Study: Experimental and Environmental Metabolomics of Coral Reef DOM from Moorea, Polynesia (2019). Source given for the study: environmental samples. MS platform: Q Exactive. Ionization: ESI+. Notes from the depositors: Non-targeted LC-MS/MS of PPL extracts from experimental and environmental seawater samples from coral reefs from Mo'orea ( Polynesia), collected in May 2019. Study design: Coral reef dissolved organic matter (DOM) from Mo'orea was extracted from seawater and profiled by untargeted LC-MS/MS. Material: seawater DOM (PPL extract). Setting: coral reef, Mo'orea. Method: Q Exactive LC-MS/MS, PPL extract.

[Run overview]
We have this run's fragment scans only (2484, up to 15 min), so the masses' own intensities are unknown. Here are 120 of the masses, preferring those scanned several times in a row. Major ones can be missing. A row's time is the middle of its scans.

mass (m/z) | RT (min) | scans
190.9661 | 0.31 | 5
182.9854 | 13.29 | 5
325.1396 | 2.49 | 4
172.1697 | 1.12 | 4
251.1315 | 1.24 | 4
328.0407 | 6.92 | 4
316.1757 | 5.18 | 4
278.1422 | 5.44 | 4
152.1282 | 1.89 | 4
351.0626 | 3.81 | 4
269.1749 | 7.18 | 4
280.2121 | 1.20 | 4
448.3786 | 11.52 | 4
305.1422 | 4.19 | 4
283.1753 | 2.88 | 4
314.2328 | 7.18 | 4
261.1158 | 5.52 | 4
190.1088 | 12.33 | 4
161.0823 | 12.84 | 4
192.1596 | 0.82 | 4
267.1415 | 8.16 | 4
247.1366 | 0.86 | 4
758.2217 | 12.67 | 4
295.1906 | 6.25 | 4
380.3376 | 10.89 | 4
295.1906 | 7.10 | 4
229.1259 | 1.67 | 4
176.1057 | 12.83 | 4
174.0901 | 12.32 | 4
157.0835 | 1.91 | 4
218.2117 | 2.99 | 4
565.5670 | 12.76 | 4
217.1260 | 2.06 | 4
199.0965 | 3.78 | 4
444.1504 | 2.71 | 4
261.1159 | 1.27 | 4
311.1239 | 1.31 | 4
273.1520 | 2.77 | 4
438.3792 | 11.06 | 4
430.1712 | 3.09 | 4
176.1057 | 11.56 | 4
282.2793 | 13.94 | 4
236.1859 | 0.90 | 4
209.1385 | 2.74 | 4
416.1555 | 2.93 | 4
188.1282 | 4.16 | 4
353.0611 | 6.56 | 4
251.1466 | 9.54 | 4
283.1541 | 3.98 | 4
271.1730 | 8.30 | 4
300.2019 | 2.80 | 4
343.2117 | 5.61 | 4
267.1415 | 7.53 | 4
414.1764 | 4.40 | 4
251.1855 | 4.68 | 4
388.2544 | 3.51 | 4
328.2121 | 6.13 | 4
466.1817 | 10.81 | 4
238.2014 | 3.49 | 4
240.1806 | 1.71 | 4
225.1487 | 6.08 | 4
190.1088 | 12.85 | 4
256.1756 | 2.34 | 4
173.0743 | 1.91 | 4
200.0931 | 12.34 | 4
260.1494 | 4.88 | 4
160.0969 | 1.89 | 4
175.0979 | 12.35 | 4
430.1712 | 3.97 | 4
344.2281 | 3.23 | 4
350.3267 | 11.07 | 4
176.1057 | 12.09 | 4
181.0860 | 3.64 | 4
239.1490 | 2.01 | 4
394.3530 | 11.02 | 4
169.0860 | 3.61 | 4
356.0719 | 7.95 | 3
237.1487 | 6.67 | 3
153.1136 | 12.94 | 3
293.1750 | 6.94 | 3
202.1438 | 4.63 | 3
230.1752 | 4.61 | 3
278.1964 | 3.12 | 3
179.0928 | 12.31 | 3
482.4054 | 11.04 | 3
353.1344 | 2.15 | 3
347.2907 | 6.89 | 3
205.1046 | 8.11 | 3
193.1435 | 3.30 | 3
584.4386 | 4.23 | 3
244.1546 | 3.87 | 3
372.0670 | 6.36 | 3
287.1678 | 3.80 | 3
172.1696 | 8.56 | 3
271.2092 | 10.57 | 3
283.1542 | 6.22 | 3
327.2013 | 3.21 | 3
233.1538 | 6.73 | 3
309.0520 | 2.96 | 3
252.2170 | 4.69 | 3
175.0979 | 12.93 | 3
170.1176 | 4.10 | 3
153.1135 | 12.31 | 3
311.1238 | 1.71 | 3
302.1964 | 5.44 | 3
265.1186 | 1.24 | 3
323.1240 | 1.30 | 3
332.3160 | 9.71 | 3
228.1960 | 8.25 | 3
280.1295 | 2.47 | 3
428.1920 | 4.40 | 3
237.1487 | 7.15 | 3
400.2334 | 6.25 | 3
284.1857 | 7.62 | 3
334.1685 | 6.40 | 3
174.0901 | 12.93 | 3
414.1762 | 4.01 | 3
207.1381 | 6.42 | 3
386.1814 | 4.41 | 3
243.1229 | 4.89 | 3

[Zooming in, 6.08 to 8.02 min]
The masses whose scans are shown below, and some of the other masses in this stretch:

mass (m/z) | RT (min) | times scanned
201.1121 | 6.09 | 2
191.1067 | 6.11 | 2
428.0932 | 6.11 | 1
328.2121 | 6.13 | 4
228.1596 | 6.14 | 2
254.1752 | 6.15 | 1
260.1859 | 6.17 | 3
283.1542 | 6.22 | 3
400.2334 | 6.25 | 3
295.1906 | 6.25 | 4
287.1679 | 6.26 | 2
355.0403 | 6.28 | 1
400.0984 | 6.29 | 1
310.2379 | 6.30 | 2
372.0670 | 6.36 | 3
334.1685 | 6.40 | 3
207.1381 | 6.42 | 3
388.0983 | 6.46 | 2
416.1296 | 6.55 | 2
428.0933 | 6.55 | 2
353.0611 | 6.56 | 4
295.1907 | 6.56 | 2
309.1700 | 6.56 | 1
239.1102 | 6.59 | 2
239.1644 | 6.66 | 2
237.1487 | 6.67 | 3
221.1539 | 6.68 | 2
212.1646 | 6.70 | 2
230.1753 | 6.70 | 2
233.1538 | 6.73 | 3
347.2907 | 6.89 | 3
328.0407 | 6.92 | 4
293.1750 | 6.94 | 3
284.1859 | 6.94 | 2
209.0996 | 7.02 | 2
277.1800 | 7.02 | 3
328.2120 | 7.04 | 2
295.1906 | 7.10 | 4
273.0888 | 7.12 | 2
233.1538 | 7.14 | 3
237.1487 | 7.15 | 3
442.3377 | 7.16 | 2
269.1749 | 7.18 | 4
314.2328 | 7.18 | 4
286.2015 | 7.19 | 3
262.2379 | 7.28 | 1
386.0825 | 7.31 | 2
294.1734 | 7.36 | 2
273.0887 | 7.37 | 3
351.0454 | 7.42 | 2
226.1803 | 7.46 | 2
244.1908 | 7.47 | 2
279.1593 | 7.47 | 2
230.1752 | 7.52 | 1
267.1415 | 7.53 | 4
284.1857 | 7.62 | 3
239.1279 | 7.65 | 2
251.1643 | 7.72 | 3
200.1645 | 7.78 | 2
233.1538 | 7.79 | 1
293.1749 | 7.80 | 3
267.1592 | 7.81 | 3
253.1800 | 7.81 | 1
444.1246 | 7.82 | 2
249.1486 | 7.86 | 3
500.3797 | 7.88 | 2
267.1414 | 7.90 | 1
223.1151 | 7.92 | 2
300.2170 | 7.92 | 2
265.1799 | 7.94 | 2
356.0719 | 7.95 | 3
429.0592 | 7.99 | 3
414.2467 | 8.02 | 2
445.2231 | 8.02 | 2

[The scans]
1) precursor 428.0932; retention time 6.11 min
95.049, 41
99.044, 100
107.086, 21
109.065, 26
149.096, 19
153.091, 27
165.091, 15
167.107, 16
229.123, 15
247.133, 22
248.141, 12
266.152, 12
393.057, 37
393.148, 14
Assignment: Mass differences fit H2O + NH3 to 393.057. Low-mass fragments fit 167.107 C10H15O2+, 165.091 C10H13O2+, 153.091 C9H13O2+, 149.096 C10H13O+, 109.065 C7H9O+, 107.086 C8H11+, 99.044 C5H7O2+, 95.049 C6H7O+. Candidate ion formulas, none certain: C19H23ClNO6S+ 0.17.

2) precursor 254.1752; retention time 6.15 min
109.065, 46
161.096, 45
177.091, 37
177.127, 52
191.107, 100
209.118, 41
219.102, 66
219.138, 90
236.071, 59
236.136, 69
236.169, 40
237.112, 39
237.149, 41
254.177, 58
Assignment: Mass differences fit NH3 to 237.149, H2O + NH3 to 219.138, C2H7N to 209.118. Low-mass fragments fit 109.065 C7H9O+.

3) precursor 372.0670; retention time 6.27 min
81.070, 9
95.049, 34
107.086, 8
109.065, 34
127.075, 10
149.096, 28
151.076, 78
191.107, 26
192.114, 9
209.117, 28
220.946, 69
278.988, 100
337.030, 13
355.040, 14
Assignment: Mass differences fit NH3 to 355.040, H2O + NH3 to 337.030. Low-mass fragments fit 151.076 C9H11O2+, 149.096 C10H13O+, 127.075 C7H11O2+, 109.065 C7H9O+, 107.086 C8H11+, 95.049 C6H7O+, 81.070 C6H9+. Candidate ion formulas, none certain: C15H19NO6PS+ 0.43; C16H19ClNO5S+ 0.25.

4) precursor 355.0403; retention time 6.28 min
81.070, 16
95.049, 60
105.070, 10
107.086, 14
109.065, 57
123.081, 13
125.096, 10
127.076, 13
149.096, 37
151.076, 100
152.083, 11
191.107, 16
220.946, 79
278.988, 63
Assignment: Low-mass fragments fit 151.076 C9H11O2+, 149.096 C10H13O+, 127.076 C7H11O2+, 125.096 C8H13O+, 109.065 C7H9O+, 107.086 C8H11+, 105.070 C8H9+, 95.049 C6H7O+, 81.070 C6H9+. Candidate ion formulas, none certain: C13H16BrN4O3+ 0.28; C16H16ClO5S+ 0.12.

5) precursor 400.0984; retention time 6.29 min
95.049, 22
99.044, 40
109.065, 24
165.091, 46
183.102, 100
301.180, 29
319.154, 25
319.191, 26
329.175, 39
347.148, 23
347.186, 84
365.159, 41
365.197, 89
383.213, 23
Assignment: Low-mass fragments fit 165.091 C10H13O2+, 109.065 C7H9O+, 99.044 C5H7O2+, 95.049 C6H7O+.

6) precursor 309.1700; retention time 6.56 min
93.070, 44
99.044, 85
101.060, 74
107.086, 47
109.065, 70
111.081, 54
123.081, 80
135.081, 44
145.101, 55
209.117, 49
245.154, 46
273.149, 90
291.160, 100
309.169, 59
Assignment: Level 3: related to the [M+H-H2O]+ ion of Dihydroartemisinin, CC1CCC2C(C)C(O)OC3OC4(C)CCC1C32OO4, with +C2H2O (+42.0106 Da). That gives C17H25O5+. Treat the relationship as a lead only.
Fragment ions:
- 93.070: C7H9+
- 107.086: C8H11+
- 109.065: C7H9O+
- 111.081: C7H11O+
- 135.081: C9H11O+
- 145.101: C11H13+
- 245.154: C16H21O2+
- 273.149: C17H21O3+
- 291.160: C17H23O4+
- 309.169: C17H25O5+ precursor

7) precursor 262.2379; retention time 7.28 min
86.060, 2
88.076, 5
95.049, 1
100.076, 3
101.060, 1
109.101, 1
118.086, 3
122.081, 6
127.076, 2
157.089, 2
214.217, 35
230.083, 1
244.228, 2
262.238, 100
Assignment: Composition C14H32NO3+; not identified further. Estimated probability 0.98.
Fragment ions:
- 86.060: C4H8NO+
- 88.076: C4H10NO+
- 95.049: C6H7O+
- 100.076: C5H10NO+
- 118.086: C5H12NO2+
- 122.081: C4H12NO3+
- 127.076: C7H11O2+
- 214.217: C13H28NO+
- 244.228: C14H30NO2+
- 262.238: C14H32NO3+ precursor

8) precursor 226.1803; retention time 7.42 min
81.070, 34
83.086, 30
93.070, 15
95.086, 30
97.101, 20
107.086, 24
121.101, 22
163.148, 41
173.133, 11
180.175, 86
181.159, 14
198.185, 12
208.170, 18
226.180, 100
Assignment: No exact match. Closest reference: Brassylic acid, O=C(O)CCCCCCCCCCCC(=O)O ([M+H-H2O]+ 227.1642), shifted by -0.9840 (+HN -O). That gives C13H24NO2+. Reads as O replaced by NH (such as acid to amide). The formula is firmer than the structure.
Fragment ions:
- 81.070: C6H9+
- 83.086: C6H11+
- 93.070: C7H9+
- 95.086: C7H11+
- 97.101: C7H13+
- 107.086: C8H11+
- 121.101: C9H13+
- 163.148: C12H19+
- 173.133: C13H17+
- 180.175: C12H22N+
- 181.159: C12H21O+
- 208.170: C13H22NO+
- 226.180: C13H24NO2+ precursor

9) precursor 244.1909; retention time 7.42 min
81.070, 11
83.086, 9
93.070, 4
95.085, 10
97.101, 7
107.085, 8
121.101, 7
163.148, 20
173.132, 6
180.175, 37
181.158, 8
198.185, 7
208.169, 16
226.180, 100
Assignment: Likely formula C13H25NO3 ([M+H]+, ion C13H26NO3+). Estimated probability 0.99. Likely class: Fatty Acyls.
Fragment ions:
- 81.070: C6H9+
- 83.086: C6H11+
- 93.070: C7H9+
- 95.085: C7H11+
- 97.101: C7H13+
- 107.085: C8H11+
- 121.101: C9H13+
- 163.148: C12H19+
- 173.132: C13H17+
- 180.175: C12H22N+
- 181.158: C12H21O+
- 198.185: C12H24NO+
- 208.169: C13H22NO+
- 226.180: C13H24NO2+
Candidates for C13H25NO3 [M+H]+, with the chance of each:
- 0.21 13-amino-13-oxotridecanoic acid, NC(=O)CCCCCCCCCCCC(=O)O (in silico)
- 0.79 other

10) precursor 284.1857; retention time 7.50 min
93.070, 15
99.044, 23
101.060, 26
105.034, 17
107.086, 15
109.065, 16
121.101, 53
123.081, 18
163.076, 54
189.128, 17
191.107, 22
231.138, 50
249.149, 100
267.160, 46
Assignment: Likely formula C15H22O4 ([M+NH4]+, ion C15H26NO4+). Estimated probability 0.99.
Fragment ions:
- 93.070: C7H9+
- 99.044: C5H7O2+
- 101.060: C5H9O2+
- 105.034: C7H5O+
- 107.086: C8H11+
- 109.065: C7H9O+
- 121.101: C9H13+
- 189.128: C13H17O+
- 191.107: C12H15O2+
- 231.138: C15H19O2+
- 249.149: C15H21O3+
- 267.160: C15H23O4+

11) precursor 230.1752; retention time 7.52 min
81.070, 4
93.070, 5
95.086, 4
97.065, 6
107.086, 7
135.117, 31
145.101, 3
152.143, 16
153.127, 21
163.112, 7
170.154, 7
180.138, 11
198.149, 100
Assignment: Likely formula C12H23NO3 ([M+H]+, ion C12H24NO3+). Estimated probability 1.00. Likely class: Fatty Acyls.
Fragment ions:
- 81.070: C6H9+
- 93.070: C7H9+
- 97.065: C6H9O+
- 107.086: C8H11+
- 135.117: C10H15+
- 152.143: C10H18N+
- 153.127: C10H17O+
- 163.112: C11H15O+
- 170.154: C10H20NO+
- 180.138: C11H18NO+
- 198.149: C11H20NO2+

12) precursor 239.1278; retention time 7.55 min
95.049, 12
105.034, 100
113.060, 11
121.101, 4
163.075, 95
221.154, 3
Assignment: Likely formula C13H18O4 ([M+H]+, ion C13H19O4+). Estimated probability 0.99.
Fragment ions:
- 95.049: C6H7O+
- 105.034: C7H5O+
- 113.060: C6H9O2+
- 163.075: C10H11O2+

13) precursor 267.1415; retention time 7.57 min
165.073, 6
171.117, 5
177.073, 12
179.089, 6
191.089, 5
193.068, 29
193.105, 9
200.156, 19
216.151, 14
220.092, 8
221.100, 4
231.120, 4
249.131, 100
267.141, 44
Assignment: Composition C15H23O2S+; not identified further. Estimated probability 0.91.
Fragment ions:
- 165.073: C10H13S+
- 171.117: C13H15+
- 177.073: C11H13S+
- 179.089: C11H15S+
- 191.089: C12H15S+
- 193.068: C11H13OS+
- 193.105: C12H17S+
- 200.156: C15H20+•
- 216.151: C15H20O+•
- 221.100: C13H17OS+
- 231.120: C15H19S+
- 249.131: C15H21OS+
- 267.141: C15H23O2S+ precursor

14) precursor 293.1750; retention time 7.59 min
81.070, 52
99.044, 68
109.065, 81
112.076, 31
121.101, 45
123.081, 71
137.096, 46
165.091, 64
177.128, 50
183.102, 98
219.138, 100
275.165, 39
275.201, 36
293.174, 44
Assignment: Composition C17H25O4+; not identified further. Estimated probability 1.00.
Fragment ions:
- 81.070: C6H9+
- 99.044: C5H7O2+
- 109.065: C7H9O+
- 121.101: C9H13+
- 137.096: C9H13O+
- 165.091: C10H13O2+
- 177.128: C12H17O+
- 183.102: C10H15O3+
- 219.138: C14H19O2+
- 275.165: C17H23O3+
- 293.174: C17H25O4+ precursor

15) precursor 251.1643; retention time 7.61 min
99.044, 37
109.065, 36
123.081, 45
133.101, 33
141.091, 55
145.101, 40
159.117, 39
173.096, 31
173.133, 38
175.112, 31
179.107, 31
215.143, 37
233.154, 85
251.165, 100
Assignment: Level 3: related to the [M+H-H2O]+ ion of artemisinin, CC1CCC2C(C)C(=O)OC3OC4(C)CCC1C32OO4, with +H2 -O (-13.9793 Da). That gives C15H23O3+. The formula is firmer than the structure.
Fragment ions:
- 109.065: C7H9O+
- 133.101: C10H13+
- 145.101: C11H13+
- 159.117: C12H15+
- 173.096: C12H13O+
- 173.133: C13H17+
- 175.112: C12H15O+
- 179.107: C11H15O2+
- 215.143: C15H19O+
- 233.154: C15H21O2+
- 251.165: C15H23O3+ precursor

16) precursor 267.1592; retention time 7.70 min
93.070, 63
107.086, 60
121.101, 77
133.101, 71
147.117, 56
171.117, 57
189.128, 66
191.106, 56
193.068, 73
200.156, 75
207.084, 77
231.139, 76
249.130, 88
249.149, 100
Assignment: Composition C15H23O4+; not identified further. Estimated probability 1.00.
Fragment ions:
- 93.070: C7H9+
- 107.086: C8H11+
- 121.101: C9H13+
- 133.101: C10H13+
- 147.117: C11H15+
- 171.117: C13H15+
- 189.128: C13H17O+
- 191.106: C12H15O2+
- 231.139: C15H19O2+
- 249.149: C15H21O3+
Candidates, with the chance of each:
- 0.40 CC1=COC2OC3(C)CCC4C(C)CCC1C24OO3 as [M+H]+
- 0.08 Dihydroartemisinin, CC1CCC2C(C)C(O)OC3OC4(C)CCC1C32OO4 as [M+H-H2O]+
- 0.05 CC1CC2(O)OOC(C)(C)C2=CC23OC2(C)CCC13 as [M+H]+
- 0.47 other

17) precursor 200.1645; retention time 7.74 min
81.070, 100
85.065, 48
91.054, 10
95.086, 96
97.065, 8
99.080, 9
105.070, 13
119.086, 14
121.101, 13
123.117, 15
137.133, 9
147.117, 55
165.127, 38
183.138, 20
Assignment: Composition C11H22NO2+; not identified further. Estimated probability 0.96.
Fragment ions:
- 81.070: C6H9+
- 85.065: C5H9O+
- 91.054: C7H7+
- 95.086: C7H11+
- 97.065: C6H9O+
- 99.080: C6H11O+
- 105.070: C8H9+
- 119.086: C9H11+
- 121.101: C9H13+
- 123.117: C9H15+
- 137.133: C10H17+
- 147.117: C11H15+
- 165.127: C11H17O+
- 183.138: C11H19O2+

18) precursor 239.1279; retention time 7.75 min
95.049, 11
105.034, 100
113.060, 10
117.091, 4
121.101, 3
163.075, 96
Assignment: Likely formula C13H18O4 ([M+H]+, ion C13H19O4+). Estimated probability 0.99.
Fragment ions:
- 95.049: C6H7O+
- 105.034: C7H5O+
- 113.060: C6H9O2+
- 163.075: C10H11O2+

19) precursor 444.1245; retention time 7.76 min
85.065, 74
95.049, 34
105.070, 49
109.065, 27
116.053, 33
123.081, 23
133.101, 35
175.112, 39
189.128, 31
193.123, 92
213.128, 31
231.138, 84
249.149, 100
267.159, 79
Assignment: Best formula C18H22FN3O7S as [M+H]+; not identified further.
Fragment ions:
- 85.065: C5H9O+
- 95.049: C6H7O+
- 105.070: C8H9+
- 109.065: C7H9O+
- 116.053: C5H10NS+
- 133.101: C10H13+
- 175.112: C12H15O+
- 189.128: C13H17O+
- 193.123: C12H17O2+
- 231.138: C15H19O2+
- 249.149: C15H21O3+
- 267.159: C15H23O4+

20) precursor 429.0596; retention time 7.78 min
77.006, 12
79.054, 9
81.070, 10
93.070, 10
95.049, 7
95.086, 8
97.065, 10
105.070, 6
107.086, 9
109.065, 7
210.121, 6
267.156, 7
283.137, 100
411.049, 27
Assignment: Best formula C24H17BrN2O as [M+H]+; not identified further.
Fragment ions:
- 79.054: C6H7+
- 81.070: C6H9+
- 93.070: C7H9+
- 95.049: C6H7O+
- 97.065: C6H9O+
- 105.070: C8H9+
- 107.086: C8H11+
- 109.065: C7H9O+
- 283.137: C21H17N+•
- 411.049: C24H16BrN2+

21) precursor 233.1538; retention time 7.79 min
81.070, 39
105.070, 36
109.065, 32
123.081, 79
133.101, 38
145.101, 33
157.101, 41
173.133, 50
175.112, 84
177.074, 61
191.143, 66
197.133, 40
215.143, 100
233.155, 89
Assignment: Composition C15H21O2+; not identified further. Estimated probability 1.00.
Fragment ions:
- 81.070: C6H9+
- 105.070: C8H9+
- 109.065: C7H9O+
- 133.101: C10H13+
- 145.101: C11H13+
- 157.101: C12H13+
- 173.133: C13H17+
- 175.112: C12H15O+
- 191.143: C13H19O+
- 197.133: C15H17+
- 215.143: C15H19O+
- 233.155: C15H21O2+ precursor

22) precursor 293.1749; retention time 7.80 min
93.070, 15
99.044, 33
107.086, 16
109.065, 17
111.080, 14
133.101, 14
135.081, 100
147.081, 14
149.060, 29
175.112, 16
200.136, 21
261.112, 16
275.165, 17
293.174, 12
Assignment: Composition C17H25O4+; not identified further. Estimated probability 1.00.
Fragment ions:
- 93.070: C7H9+
- 99.044: C5H7O2+
- 107.086: C8H11+
- 109.065: C7H9O+
- 111.080: C7H11O+
- 133.101: C10H13+
- 135.081: C9H11O+
- 147.081: C10H11O+
- 149.060: C9H9O2+
- 175.112: C12H15O+
- 275.165: C17H23O3+
- 293.174: C17H25O4+ precursor

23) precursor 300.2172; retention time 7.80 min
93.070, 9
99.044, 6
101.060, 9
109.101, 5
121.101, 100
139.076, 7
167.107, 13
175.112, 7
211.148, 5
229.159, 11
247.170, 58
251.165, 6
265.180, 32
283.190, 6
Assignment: Composition C16H30NO4+; not identified further. Estimated probability 1.00.
Fragment ions:
- 93.070: C7H9+
- 99.044: C5H7O2+
- 101.060: C5H9O2+
- 109.101: C8H13+
- 121.101: C9H13+
- 139.076: C8H11O2+
- 167.107: C10H15O2+
- 211.148: C16H19+
- 229.159: C16H21O+
- 247.170: C16H23O2+
- 251.165: C15H23O3+
- 265.180: C16H25O3+
- 283.190: C16H27O4+

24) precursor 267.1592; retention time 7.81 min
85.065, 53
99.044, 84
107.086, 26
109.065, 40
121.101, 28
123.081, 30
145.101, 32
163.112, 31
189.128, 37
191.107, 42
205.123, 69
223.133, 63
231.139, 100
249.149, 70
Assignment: Composition C15H23O4+; not identified further. Estimated probability 1.00.
Fragment ions:
- 85.065: C5H9O+
- 99.044: C5H7O2+
- 107.086: C8H11+
- 109.065: C7H9O+
- 121.101: C9H13+
- 145.101: C11H13+
- 163.112: C11H15O+
- 189.128: C13H17O+
- 191.107: C12H15O2+
- 205.123: C13H17O2+
- 223.133: C13H19O3+
- 231.139: C15H19O2+
- 249.149: C15H21O3+

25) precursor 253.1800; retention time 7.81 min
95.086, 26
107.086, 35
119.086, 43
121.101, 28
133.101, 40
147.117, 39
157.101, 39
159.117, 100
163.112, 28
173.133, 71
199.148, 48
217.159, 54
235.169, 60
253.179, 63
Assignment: Likely formula C15H24O3 ([M+H]+, ion C15H25O3+). Estimated probability 0.83.
Fragment ions:
- 95.086: C7H11+
- 107.086: C8H11+
- 119.086: C9H11+
- 121.101: C9H13+
- 133.101: C10H13+
- 147.117: C11H15+
- 157.101: C12H13+
- 159.117: C12H15+
- 163.112: C11H15O+
- 173.133: C13H17+
- 199.148: C15H19+
- 217.159: C15H21O+
- 235.169: C15H23O2+
- 253.179: C15H25O3+ precursor

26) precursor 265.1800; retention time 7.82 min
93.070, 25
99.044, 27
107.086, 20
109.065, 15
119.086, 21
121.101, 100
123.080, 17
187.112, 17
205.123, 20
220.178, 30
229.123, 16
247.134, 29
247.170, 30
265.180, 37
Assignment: Composition C16H25O3+; not identified further. Estimated probability 1.00.
Fragment ions:
- 93.070: C7H9+
- 99.044: C5H7O2+
- 107.086: C8H11+
- 109.065: C7H9O+
- 119.086: C9H11+
- 121.101: C9H13+
- 187.112: C13H15O+
- 205.123: C13H17O2+
- 247.170: C16H23O2+
- 265.180: C16H25O3+ precursor

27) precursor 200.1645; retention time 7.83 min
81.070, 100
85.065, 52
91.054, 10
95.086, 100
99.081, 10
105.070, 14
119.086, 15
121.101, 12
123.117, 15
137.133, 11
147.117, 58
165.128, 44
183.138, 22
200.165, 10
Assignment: Composition C11H22NO2+; not identified further. Estimated probability 0.96.
Fragment ions:
- 81.070: C6H9+
- 85.065: C5H9O+
- 91.054: C7H7+
- 95.086: C7H11+
- 99.081: C6H11O+
- 105.070: C8H9+
- 119.086: C9H11+
- 121.101: C9H13+
- 123.117: C9H15+
- 137.133: C10H17+
- 147.117: C11H15+
- 165.128: C11H17O+
- 183.138: C11H19O2+
- 200.165: C11H22NO2+ precursor

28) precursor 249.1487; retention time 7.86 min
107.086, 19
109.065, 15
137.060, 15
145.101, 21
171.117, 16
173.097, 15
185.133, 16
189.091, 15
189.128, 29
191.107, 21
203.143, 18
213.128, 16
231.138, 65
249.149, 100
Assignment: Composition C15H21O3+; not identified further. Estimated probability 1.00.
Fragment ions:
- 107.086: C8H11+
- 109.065: C7H9O+
- 137.060: C8H9O2+
- 145.101: C11H13+
- 171.117: C13H15+
- 173.097: C12H13O+
- 185.133: C14H17+
- 189.091: C12H13O2+
- 189.128: C13H17O+
- 191.107: C12H15O2+
- 203.143: C14H19O+
- 213.128: C15H17O+
- 231.138: C15H19O2+
- 249.149: C15H21O3+ precursor

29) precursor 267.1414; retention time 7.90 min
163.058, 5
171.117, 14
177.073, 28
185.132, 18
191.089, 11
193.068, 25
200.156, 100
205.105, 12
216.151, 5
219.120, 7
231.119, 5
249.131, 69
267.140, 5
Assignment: Composition C15H23O2S+; not identified further. Estimated probability 0.97.
Fragment ions:
- 163.058: C10H11S+
- 171.117: C13H15+
- 177.073: C11H13S+
- 185.132: C14H17+
- 191.089: C12H15S+
- 193.068: C11H13OS+
- 200.156: C15H20+•
- 205.105: C13H17S+
- 219.120: C14H19S+
- 249.131: C15H21OS+
- 267.140: C15H23O2S+ precursor

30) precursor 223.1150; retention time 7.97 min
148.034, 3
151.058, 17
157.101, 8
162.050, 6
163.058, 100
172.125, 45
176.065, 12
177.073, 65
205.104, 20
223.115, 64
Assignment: Likely formula C13H18OS ([M+H]+, ion C13H19OS+). Estimated probability 0.92. Likely class: Thiophenols.
Fragment ions:
- 151.058: C9H11S+
- 157.101: C12H13+
- 163.058: C10H11S+
- 172.125: C13H16+•
- 176.065: C11H12S+•
- 177.073: C11H13S+
- 205.104: C13H17S+
- 223.115: C13H19OS+ precursor

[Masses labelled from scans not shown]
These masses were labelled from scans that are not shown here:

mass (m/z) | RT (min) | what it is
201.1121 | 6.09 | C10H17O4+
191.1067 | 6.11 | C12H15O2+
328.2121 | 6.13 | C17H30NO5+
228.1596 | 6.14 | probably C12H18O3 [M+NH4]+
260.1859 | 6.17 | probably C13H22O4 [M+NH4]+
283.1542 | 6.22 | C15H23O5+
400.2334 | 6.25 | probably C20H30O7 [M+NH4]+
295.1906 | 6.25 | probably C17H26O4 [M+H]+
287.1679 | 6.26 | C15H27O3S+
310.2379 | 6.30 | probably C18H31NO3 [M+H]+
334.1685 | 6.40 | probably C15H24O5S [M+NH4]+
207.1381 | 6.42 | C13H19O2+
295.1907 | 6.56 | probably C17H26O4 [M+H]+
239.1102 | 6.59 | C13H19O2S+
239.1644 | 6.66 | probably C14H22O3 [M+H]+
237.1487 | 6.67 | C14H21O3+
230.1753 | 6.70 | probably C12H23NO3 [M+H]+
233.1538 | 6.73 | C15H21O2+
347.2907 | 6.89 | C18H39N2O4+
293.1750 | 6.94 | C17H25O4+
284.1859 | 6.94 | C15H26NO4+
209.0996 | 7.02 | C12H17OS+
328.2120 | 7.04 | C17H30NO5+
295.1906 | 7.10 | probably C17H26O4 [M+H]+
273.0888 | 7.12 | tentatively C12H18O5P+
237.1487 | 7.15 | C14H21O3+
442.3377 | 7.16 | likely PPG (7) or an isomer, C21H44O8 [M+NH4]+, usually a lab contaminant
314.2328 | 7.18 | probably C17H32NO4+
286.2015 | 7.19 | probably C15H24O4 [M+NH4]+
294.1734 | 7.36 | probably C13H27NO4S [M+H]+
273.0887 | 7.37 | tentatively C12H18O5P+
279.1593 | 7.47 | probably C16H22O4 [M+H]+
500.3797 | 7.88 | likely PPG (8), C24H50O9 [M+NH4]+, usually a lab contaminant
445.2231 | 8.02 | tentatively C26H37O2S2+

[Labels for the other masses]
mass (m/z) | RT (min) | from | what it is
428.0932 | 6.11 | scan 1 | unknown
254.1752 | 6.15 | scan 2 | unknown
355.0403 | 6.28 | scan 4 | unknown
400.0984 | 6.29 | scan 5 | unknown
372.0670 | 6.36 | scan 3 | unknown
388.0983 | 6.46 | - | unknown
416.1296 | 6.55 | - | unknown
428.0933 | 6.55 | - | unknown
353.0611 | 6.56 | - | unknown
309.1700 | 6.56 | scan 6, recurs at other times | C17H25O5+ (perhaps background, or a peak's tail)
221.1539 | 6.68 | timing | probably [M+H-H2O]+ of the molecule that gives 239.1644 (C14H22O3)
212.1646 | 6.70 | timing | probably [M+H-H2O]+ of the molecule that gives 230.1753 (C12H23NO3)
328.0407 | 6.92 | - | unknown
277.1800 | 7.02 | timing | probably [M+H-H2O]+ of the molecule that gives 295.1906 (C17H26O4)
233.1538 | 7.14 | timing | probably [M+H-2H2O]+ of the molecule that gives 286.2015 (C15H24O4)
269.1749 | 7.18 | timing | probably [M+H]+ of the molecule that gives 286.2015 (C15H24O4)
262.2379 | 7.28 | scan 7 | C14H32NO3+
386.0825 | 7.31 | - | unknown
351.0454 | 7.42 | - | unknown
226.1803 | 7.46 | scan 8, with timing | probably [M+H-H2O]+ of the molecule that gives 244.1908 (C13H25NO3)
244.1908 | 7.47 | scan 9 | probably C13H25NO3 [M+H]+
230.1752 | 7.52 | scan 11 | probably C12H23NO3 [M+H]+
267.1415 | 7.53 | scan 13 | C15H23O2S+
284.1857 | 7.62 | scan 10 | probably C15H22O4 [M+NH4]+
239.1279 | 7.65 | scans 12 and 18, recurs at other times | probably C13H18O4 [M+H]+ (perhaps background, or a peak's tail)
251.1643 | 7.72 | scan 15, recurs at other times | C15H23O3+ (perhaps background, or a peak's tail)
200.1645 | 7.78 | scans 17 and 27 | C11H22NO2+
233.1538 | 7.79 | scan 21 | C15H21O2+
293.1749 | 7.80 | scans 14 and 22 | C17H25O4+
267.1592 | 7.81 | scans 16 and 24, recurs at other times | C15H23O4+ (perhaps background, or a peak's tail)
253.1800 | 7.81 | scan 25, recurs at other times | probably C15H24O3 [M+H]+ (perhaps background, or a peak's tail)
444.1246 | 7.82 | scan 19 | probably C18H22FN3O7S [M+H]+
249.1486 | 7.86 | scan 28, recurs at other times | C15H21O3+ (perhaps background, or a peak's tail)
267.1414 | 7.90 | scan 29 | C15H23O2S+
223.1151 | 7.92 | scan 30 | probably C13H18OS [M+H]+
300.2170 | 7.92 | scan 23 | C16H30NO4+
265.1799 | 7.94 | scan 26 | C16H25O3+
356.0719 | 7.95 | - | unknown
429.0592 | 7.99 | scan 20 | probably C24H17BrN2O [M+H]+
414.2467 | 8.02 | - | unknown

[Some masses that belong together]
- At 6.66 min, 2 masses probably come from one molecule, C14H22O3: 239.1644 [M+H]+ and 221.1539 [M+H-H2O]+.
- At 6.70 min, 2 masses probably come from one molecule, C12H23NO3: 230.1753 [M+H]+ and 212.1646 [M+H-H2O]+.
- At 7.10 min, 2 masses probably come from one molecule, C17H26O4: 295.1906 [M+H]+ and 277.1800 [M+H-H2O]+.
- At 7.19 min, 3 masses probably come from one molecule, C15H24O4: 286.2015 [M+NH4]+, 269.1749 [M+H]+ and 233.1538 [M+H-2H2O]+.
- At 7.47 min, 2 masses probably come from one molecule, C13H25NO3: 244.1908 [M+H]+ and 226.1803 [M+H-H2O]+.